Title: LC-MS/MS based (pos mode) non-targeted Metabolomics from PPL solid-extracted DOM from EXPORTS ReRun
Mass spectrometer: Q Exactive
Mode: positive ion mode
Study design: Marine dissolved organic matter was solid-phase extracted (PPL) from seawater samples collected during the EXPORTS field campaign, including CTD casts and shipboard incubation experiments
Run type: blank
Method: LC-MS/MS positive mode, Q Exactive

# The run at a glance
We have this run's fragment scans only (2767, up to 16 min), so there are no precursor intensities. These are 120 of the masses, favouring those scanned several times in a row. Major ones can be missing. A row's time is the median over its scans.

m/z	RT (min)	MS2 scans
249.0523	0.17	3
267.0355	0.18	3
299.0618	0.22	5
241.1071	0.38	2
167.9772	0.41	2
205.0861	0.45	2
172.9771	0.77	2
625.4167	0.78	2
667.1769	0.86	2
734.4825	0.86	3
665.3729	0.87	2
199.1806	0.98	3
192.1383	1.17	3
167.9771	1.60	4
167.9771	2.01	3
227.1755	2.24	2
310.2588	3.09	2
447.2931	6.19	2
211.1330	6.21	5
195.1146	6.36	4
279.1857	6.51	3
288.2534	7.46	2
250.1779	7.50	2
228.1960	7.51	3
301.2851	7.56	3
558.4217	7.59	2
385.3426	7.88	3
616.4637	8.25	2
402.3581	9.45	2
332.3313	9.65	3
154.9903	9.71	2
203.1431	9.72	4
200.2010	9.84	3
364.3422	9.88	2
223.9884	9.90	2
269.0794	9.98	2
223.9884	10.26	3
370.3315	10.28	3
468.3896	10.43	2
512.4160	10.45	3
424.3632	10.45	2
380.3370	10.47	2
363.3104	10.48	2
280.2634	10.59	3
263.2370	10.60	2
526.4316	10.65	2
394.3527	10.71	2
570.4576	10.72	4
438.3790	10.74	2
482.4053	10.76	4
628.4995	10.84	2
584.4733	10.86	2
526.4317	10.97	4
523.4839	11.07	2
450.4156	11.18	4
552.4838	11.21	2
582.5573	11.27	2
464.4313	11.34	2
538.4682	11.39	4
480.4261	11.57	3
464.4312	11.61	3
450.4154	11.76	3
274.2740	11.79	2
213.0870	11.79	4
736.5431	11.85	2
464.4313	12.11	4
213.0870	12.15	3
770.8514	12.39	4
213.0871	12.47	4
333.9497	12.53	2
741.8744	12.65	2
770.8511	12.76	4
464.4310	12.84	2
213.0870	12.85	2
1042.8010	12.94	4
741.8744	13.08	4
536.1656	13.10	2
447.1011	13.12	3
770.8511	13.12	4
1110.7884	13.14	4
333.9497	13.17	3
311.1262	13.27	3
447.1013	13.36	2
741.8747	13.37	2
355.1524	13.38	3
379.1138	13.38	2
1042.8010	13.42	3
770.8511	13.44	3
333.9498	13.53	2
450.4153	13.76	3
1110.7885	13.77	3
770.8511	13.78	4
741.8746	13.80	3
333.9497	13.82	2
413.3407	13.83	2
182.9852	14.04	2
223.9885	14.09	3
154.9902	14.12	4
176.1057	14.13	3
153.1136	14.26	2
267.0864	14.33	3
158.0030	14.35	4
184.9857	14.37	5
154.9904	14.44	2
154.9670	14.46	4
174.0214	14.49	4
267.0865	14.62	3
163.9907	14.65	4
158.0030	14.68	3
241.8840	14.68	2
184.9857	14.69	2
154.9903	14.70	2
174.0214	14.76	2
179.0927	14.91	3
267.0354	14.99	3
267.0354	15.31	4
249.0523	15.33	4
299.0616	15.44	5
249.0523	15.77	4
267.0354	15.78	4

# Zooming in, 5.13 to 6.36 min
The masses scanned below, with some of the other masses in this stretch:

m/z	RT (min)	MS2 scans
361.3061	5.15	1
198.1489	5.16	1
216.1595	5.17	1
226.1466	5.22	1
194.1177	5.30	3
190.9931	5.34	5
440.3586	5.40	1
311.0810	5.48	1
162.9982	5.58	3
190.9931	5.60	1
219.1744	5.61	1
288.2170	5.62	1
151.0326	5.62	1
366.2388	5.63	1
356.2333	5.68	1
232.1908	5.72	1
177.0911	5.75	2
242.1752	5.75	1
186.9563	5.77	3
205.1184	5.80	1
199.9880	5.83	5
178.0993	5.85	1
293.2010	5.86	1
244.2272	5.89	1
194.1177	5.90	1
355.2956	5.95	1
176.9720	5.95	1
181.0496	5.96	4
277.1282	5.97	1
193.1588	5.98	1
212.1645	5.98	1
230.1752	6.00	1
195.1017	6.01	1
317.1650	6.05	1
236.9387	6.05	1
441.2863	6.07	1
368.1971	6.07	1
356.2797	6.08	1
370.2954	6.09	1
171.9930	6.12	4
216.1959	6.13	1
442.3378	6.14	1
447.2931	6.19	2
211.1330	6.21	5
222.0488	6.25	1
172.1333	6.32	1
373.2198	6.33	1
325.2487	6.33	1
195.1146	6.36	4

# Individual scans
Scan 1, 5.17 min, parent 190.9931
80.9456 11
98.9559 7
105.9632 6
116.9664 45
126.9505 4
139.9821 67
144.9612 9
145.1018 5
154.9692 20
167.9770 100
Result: Reads as inorganic or metal-containing ion. Confidence 0.80.

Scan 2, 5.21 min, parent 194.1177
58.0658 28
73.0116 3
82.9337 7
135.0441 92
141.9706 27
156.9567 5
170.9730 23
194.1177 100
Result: Composition C11H16NO2+; not identified further. This scan alone may not settle the call. Confidence 0.98.
Assigned peaks:
  194.1177 = C11H16NO2+ precursor
  135.0441 = C8H7O2+ (C3H9N lost)
  58.0658 = C3H8N+

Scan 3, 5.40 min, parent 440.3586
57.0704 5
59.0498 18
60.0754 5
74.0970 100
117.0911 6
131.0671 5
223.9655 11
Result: Fragments with one fitting formula: 117.0911 C6H13O2+, 74.0970 C4H12N+, 59.0498 C3H7O+, 57.0704 C4H9+. Formula: undetermined. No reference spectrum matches.

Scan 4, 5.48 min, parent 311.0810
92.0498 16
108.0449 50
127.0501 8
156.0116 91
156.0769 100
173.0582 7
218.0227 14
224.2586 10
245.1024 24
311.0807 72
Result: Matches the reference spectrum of Sulfadimethoxine. Formula C12H14N4O4S, ion [M+H]+, structure COc1cc(NS(=O)(=O)c2ccc(N)cc2)nc(OC)n1. (Benzenoids / Benzene and substituted derivatives).
Assigned peaks:
  311.0807 = C12H15N4O4S+ precursor
  218.0227 = C6H8N3O4S+ (C6H7N lost)
  156.0769 = C6H10N3O2+
  156.0116 = C6H6NO2S+
  127.0501 = C5H7N2O2+
  108.0449 = C6H6NO+
  92.0498 = C6H6N+

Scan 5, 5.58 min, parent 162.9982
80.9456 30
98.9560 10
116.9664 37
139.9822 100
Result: Reads as inorganic or metal-containing ion. Confidence 0.80.

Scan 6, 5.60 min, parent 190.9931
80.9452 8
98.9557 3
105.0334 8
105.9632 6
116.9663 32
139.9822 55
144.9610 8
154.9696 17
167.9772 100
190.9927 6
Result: Reads as inorganic or metal-containing ion. Confidence 0.80.

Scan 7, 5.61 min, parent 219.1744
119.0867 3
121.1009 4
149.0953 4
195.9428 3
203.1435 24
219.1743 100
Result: Composition C15H23O+; not identified further. Confidence 1.00.
Assigned peaks:
  219.1743 = C15H23O+ precursor
  203.1435 = C14H19O+ (CH4 lost)
  121.1009 = C9H13+ (C6H10O lost)
  119.0867 = C9H11+

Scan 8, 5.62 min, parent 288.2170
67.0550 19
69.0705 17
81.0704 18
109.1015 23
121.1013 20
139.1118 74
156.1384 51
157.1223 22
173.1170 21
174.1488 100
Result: Composition C15H30NO4+; not identified further. Confidence 0.99.
Assigned peaks:
  174.1488 = C9H20NO2+
  173.1170 = C9H17O3+
  157.1223 = C9H17O2+
  156.1384 = C9H18NO+
  139.1118 = C9H15O+
  121.1013 = C9H13+
  109.1015 = C8H13+
  81.0704 = C6H9+
  69.0705 = C5H9+
  67.0550 = C5H7+

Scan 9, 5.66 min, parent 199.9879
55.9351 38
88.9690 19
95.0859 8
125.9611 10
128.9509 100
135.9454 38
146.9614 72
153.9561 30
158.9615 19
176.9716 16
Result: Reads as inorganic or metal-containing ion. Confidence 0.80.

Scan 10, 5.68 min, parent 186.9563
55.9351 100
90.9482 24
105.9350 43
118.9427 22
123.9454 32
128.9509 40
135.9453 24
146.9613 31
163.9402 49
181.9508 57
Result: Reads as inorganic or metal-containing ion. Confidence 0.80.

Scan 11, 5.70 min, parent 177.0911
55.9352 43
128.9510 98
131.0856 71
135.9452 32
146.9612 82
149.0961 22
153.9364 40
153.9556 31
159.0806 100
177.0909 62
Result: Tentative composition C11H13O2+. Some main peaks are unassigned, so the spectrum may be mixed.

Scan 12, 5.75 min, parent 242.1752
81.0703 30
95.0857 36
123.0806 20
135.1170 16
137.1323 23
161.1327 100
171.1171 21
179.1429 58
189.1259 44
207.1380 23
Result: Composition C13H24NO3+; not identified further. Confidence 0.99.
Assigned peaks:
  207.1380 = C13H19O2+ (H2O + NH3 lost)
  179.1429 = C12H19O+ (CH5NO2 lost)
  171.1171 = C13H15+
  161.1327 = C12H17+
  137.1323 = C10H17+
  135.1170 = C10H15+
  123.0806 = C8H11O+
  95.0857 = C7H11+
  81.0703 = C6H9+

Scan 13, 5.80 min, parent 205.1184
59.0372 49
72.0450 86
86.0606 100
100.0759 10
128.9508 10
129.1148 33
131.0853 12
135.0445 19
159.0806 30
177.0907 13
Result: Ion C8H17N2O4+, likely [M+H]+ of C8H16N2O4; structure open. Confidence 0.90.
Possible structures for C8H16N2O4 [M+H]+ (probability):
  (8-amino-8-oxooctyl) nitrate, NC(=O)CCCCCCCO[N+](=O)[O-] 0.37
  other 0.63
Assigned peaks:
  100.0759 = C5H10NO+
  86.0606 = C4H8NO+
  72.0450 = C3H6NO+

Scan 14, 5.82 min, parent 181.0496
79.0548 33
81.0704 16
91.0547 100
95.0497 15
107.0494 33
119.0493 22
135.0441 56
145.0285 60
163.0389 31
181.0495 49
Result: Composition C9H9O4+; not identified further. Confidence 1.00.
Assigned peaks:
  181.0495 = C9H9O4+ precursor
  163.0389 = C9H7O3+ (H2O lost)
  145.0285 = C9H5O2+ (2 H2O lost)
  135.0441 = C8H7O2+ (CH2O2 lost)
  119.0493 = C8H7O+ (CH2O3 lost)
  107.0494 = C7H7O+ (C2H2O3 lost)
  95.0497 = C6H7O+ (C3H2O3 lost)
  91.0547 = C7H7+ (C2H2O4 lost)
  81.0704 = C6H9+ (C3O4 lost)
  79.0548 = C6H7+

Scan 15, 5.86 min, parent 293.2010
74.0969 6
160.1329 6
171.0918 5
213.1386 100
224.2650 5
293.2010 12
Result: Tentative composition C20H25N2+. Confidence 0.71.
Assigned peaks:
  293.2010 = C20H25N2+ precursor
  213.1386 = C14H17N2+ (C6H8 lost)
  171.0918 = C11H11N2+
  74.0969 = C4H12N+

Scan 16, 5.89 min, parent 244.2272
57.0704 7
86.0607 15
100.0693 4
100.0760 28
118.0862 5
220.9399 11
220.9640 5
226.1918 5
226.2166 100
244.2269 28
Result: Ion C14H30NO2+, likely [M+H]+ of C14H29NO2; structure open. Confidence 0.92.
Assigned peaks:
  244.2269 = C14H30NO2+ precursor
  226.2166 = C14H28NO+ (H2O lost)
  118.0862 = C5H12NO2+
  100.0760 = C5H10NO+
  86.0607 = C4H8NO+
  57.0704 = C4H9+

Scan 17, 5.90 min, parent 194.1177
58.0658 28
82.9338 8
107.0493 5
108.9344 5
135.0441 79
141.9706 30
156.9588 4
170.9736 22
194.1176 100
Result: Composition C11H16NO2+; not identified further. This scan alone may not settle the call. Confidence 0.98.
Assigned peaks:
  194.1176 = C11H16NO2+ precursor
  135.0441 = C8H7O2+ (C3H9N lost)
  107.0493 = C7H7O+ (C4H9NO lost)
  58.0658 = C3H8N+

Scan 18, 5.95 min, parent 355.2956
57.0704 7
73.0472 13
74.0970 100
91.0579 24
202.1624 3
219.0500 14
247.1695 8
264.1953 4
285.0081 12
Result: Tentative composition C20H39N2O3+. Confidence 0.84.
Possible structures for C20H38N2O3 [M+H]+ (probability):
  methyl (Z)-14-(butylcarbamoylamino)tetradec-8-enoate, CCCCNC(=O)NCCCCCC=CCCCCCCC(=O)OC 0.17
  other 0.83
Assigned peaks:
  74.0970 = C4H12N+
  57.0704 = C4H9+

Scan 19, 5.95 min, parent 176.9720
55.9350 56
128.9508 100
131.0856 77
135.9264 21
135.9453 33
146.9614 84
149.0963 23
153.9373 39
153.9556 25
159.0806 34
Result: Reads as inorganic or metal-containing ion. Confidence 0.80.

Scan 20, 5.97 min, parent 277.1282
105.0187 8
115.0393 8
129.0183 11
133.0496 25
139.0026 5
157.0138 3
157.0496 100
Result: C12H20O7, seen as [M+H]+. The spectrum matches Triethyl citrate, CCOC(=O)CC(O)(CC(=O)OCC)C(=O)OCC (MSI level 2). Compound class: Organic acids and derivatives / Carboxylic acids and derivatives.
Assigned peaks:
  157.0496 = C7H9O4+
  133.0496 = C5H9O4+
  129.0183 = C5H5O4+
  115.0393 = C5H7O3+
  105.0187 = C3H5O4+

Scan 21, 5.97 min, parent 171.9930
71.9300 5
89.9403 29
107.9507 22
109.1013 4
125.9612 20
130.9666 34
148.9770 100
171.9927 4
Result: Reads as inorganic or metal-containing ion. Confidence 0.80.

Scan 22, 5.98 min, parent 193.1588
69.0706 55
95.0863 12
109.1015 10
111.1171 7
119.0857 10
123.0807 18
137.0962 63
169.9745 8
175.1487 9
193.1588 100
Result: Tentatively Ionone, CC(=O)C=CC1C(C)=CCCC1(C)C (C13H20O, [M+H]+). Confidence 0.56.
Possible structures for C13H20O [M+H]+ (probability):
  Ionone, CC(=O)C=CC1C(C)=CCCC1(C)C 0.56
  Cycloionone, CC1=CC=C2C(C)(C)CCCC2(C)O1 0.06
  other 0.38
Assigned peaks:
  193.1588 = C13H21O+ precursor
  175.1487 = C13H19+ (H2O lost)
  137.0962 = C9H13O+ (C4H8 lost)
  123.0807 = C8H11O+ (C5H10 lost)
  119.0857 = C9H11+ (C4H10O lost)
  111.1171 = C8H15+ (C5H6O lost)
  109.1015 = C8H13+ (C5H8O lost)
  95.0863 = C7H11+ (C6H10O lost)
  69.0706 = C5H9+

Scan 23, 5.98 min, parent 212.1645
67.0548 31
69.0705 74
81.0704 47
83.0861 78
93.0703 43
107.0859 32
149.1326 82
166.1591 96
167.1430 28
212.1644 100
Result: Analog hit: Dodecanedioic acid | O=C(O)CCCCCCCCCCC(=O)O | [M+H-H2O]+ | delta -0.9840 | +HN -O. That gives C12H22NO2+. Probably O replaced by NH (such as acid to amide); the site is not known. The scaffold is a hypothesis.
Assigned peaks:
  212.1644 = C12H22NO2+ precursor
  167.1430 = C11H19O+ (CH3NO lost)
  166.1591 = C11H20N+ (CH2O2 lost)
  149.1326 = C11H17+ (CH5NO2 lost)
  107.0859 = C8H11+
  93.0703 = C7H9+
  83.0861 = C6H11+
  81.0704 = C6H9+
  69.0705 = C5H9+
  67.0548 = C5H7+

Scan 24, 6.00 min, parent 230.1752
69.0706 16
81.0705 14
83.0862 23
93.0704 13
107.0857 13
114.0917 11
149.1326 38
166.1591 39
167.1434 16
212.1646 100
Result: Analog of Dodecanedioic acid (O=C(O)CCCCCCCCCCC(=O)O); mass difference -0.9840, +HN -O. Likely C12H23NO3, observed as [M+H]+. The formula is firmer than the structure.
Assigned peaks:
  212.1646 = C12H22NO2+ (H2O lost)
  167.1434 = C11H19O+ (CH5NO2 lost)
  166.1591 = C11H20N+ (CH2O2 + H2O lost)
  149.1326 = C11H17+
  114.0917 = C6H12NO+
  107.0857 = C8H11+
  93.0704 = C7H9+
  83.0862 = C6H11+
  81.0705 = C6H9+
  69.0706 = C5H9+

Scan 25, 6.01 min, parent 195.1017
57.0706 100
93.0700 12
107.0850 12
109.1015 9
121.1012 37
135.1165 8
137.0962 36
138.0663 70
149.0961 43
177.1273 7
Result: Composition C11H15O3+; not identified further. Confidence 1.00.
Assigned peaks:
  149.0961 = C10H13O+ (CH2O2 lost)
  137.0962 = C9H13O+ (C2H2O2 lost)
  121.1012 = C9H13+ (C2H2O3 lost)
  109.1015 = C8H13+ (C3H2O3 lost)
  107.0850 = C8H11+ (C3H4O3 lost)
  93.0700 = C7H9+
  57.0706 = C4H9+

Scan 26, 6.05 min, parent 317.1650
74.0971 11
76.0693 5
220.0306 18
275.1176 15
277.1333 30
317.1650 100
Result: Precursor loses C3H6 to 275.1176. Fragments with one fitting formula: 74.0971 C4H12N+. Formula: undetermined. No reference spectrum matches.

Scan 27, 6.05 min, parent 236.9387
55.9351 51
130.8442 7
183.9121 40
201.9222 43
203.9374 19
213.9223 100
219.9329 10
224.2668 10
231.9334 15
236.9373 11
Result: Reads as inorganic or metal-containing ion. Confidence 0.80.

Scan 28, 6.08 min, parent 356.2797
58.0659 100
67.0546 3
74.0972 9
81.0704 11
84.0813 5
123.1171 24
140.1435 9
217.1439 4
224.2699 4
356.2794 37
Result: Ion C20H38NO4+, likely [M+H]+ of C20H37NO4; structure open. Confidence 0.99. Likely class: Fatty Acyls.
Possible structures for C20H37NO4 [M+H]+ (probability):
  COC(=O)CCCCCCCCC(=O)OC1CC(C)(C)NC(C)(C)C1 (in silico) 0.11
  CCC(C)(CC(C)(C)C(=O)OC)C(=O)OC1CC(C)(C)NC(C)(C)C1 0.03
  other 0.86
Assigned peaks:
  356.2794 = C20H38NO4+ precursor
  140.1435 = C9H18N+
  123.1171 = C9H15+
  84.0813 = C5H10N+
  81.0704 = C6H9+
  74.0972 = C4H12N+
  58.0659 = C3H8N+

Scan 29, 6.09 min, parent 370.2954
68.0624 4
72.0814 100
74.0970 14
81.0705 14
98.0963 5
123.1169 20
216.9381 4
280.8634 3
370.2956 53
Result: Composition C21H40NO4+; not identified further. Confidence 1.00. Likely class: Fatty Acyls.
Assigned peaks:
  370.2956 = C21H40NO4+ precursor
  123.1169 = C9H15+
  98.0963 = C6H12N+
  81.0705 = C6H9+
  74.0970 = C4H12N+
  72.0814 = C4H10N+

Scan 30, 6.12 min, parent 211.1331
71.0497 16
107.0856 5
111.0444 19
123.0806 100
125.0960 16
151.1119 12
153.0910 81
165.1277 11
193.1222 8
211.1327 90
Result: Composition C12H19O3+; not identified further. Confidence 1.00.
Assigned peaks:
  211.1327 = C12H19O3+ precursor
  193.1222 = C12H17O2+ (H2O lost)
  165.1277 = C11H17O+ (CH2O2 lost)
  153.0910 = C9H13O2+ (C3H6O lost)
  151.1119 = C10H15O+ (C2H4O2 lost)
  125.0960 = C8H13O+ (C4H6O2 lost)
  123.0806 = C8H11O+ (C4H8O2 lost)
  111.0444 = C6H7O2+
  107.0856 = C8H11+
  71.0497 = C4H7O+

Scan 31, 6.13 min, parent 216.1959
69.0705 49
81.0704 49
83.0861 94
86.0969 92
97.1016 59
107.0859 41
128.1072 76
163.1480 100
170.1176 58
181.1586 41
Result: Composition C12H26NO2+; not identified further. Confidence 1.00.
Assigned peaks:
  181.1586 = C12H21O+ (H2O + NH3 lost)
  163.1480 = C12H19+ (2 H2O + NH3 lost)
  107.0859 = C8H11+
  97.1016 = C7H13+
  83.0861 = C6H11+
  81.0704 = C6H9+
  69.0705 = C5H9+

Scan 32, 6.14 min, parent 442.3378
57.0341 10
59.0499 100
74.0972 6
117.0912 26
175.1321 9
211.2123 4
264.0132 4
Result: Likely PPG (7), CC(O)COC(C)COC(C)COC(C)COC(C)COC(C)COC(C)CO (C21H44O8, [M+NH4]+). Confidence 0.84. Likely class: Organooxygen compounds.
Possible structures for C21H44O8 [M+NH4]+ (probability):
  PPG (7), CC(O)COC(C)COC(C)COC(C)COC(C)COC(C)COC(C)CO 0.84
  CC(O)COCC(C)OCC(C)OCC(C)OCC(C)OCC(C)OCC(C)O 0.03
  other 0.13
Assigned peaks:
  117.0912 = C6H13O2+
  59.0499 = C3H7O+
  57.0341 = C3H5O+

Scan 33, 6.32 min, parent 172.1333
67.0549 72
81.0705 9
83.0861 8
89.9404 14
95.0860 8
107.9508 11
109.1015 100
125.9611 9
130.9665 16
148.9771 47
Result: Ion C9H18NO2+, likely [M+NH4]+ of C9H14O2; structure open. Confidence 0.90.
Assigned peaks:
  109.1015 = C8H13+ (CH5NO2 lost)
  95.0860 = C7H11+ (C2H7NO2 lost)
  83.0861 = C6H11+ (C3H7NO2 lost)
  81.0705 = C6H9+ (C3H9NO2 lost)
  67.0549 = C5H7+

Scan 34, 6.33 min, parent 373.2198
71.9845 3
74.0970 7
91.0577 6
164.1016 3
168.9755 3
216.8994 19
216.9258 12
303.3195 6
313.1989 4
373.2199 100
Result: Precursor loses C2H4O2 to 313.1989. Fragments with one fitting formula: 74.0970 C4H12N+. Formula: undetermined. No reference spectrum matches.

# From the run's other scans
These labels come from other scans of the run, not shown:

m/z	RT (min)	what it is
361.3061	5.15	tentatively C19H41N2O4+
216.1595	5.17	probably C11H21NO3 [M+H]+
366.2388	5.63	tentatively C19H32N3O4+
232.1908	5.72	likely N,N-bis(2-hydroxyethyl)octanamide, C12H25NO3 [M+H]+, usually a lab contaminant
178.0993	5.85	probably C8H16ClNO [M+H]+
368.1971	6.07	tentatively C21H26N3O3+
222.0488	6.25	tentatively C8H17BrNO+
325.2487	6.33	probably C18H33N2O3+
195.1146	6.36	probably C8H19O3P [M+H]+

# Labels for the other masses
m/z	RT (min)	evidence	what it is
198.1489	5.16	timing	probably [M+H-H2O]+ of the molecule that gives 216.1595 (C11H21NO3)
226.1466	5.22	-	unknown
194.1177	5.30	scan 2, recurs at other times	probably C11H16NO2+ (perhaps background, or a peak's tail)
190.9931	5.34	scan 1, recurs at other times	probably an inorganic or metal-containing ion (perhaps background, or a peak's tail)
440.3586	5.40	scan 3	unknown
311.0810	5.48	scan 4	putatively Sulfadimethoxine, C12H14N4O4S [M+H]+, often an added standard
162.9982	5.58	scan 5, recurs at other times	probably an inorganic or metal-containing ion (perhaps background, or a peak's tail)
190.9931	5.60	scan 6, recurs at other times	probably an inorganic or metal-containing ion (perhaps background, or a peak's tail)
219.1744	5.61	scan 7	C15H23O+
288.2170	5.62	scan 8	C15H30NO4+
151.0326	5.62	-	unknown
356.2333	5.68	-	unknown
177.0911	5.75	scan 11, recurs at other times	tentatively C11H13O2+ (the spectrum may be mixed) (perhaps background, or a peak's tail)
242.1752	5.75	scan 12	C13H24NO3+
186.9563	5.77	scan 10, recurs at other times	probably an inorganic or metal-containing ion (perhaps background, or a peak's tail)
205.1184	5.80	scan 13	probably C8H16N2O4 [M+H]+
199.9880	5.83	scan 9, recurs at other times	probably an inorganic or metal-containing ion (perhaps background, or a peak's tail)
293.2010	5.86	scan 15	tentatively C20H25N2+
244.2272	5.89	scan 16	probably C14H29NO2 [M+H]+
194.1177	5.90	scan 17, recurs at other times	probably C11H16NO2+ (perhaps background, or a peak's tail)
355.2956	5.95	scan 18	tentatively C20H39N2O3+
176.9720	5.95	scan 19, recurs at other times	probably an inorganic or metal-containing ion (perhaps background, or a peak's tail)
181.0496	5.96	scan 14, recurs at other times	C9H9O4+ (perhaps background, or a peak's tail)
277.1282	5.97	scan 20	putatively Triethyl citrate, C12H20O7 [M+H]+, usually a lab contaminant
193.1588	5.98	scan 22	tentatively Ionone, C13H20O [M+H]+
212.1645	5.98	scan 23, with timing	probably [M+H-H2O]+ of the molecule that gives 230.1752 (C12H23NO3)
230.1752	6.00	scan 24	probably C12H23NO3 [M+H]+
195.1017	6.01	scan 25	C11H15O3+
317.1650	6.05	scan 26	unknown
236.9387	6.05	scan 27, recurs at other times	probably an inorganic or metal-containing ion (perhaps background, or a peak's tail)
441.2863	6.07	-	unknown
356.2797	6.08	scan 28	probably C20H37NO4 [M+H]+
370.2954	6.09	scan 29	C21H40NO4+
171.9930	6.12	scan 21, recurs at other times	probably an inorganic or metal-containing ion (perhaps background, or a peak's tail)
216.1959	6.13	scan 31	C12H26NO2+
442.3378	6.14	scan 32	likely PPG (7), C21H44O8 [M+NH4]+, usually a lab contaminant
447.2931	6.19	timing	probably [M+Na]+ of the molecule that gives 442.3378 (likely PPG (7)), usually a lab contaminant
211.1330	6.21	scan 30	C12H19O3+
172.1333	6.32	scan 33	probably C9H14O2 [M+NH4]+
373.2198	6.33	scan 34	unknown

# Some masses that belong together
- At 5.17 min, 2 masses probably come from one molecule, C11H21NO3: 216.1595 [M+H]+ and 198.1489 [M+H-H2O]+.
- At 6.00 min, 2 masses probably come from one molecule, C12H23NO3: 230.1752 [M+H]+ and 212.1645 [M+H-H2O]+.
- At 6.14 min, 2 masses probably come from one molecule, likely PPG (7) (C21H44O8), usually a lab contaminant: 442.3378 [M+NH4]+ and 447.2931 [M+Na]+.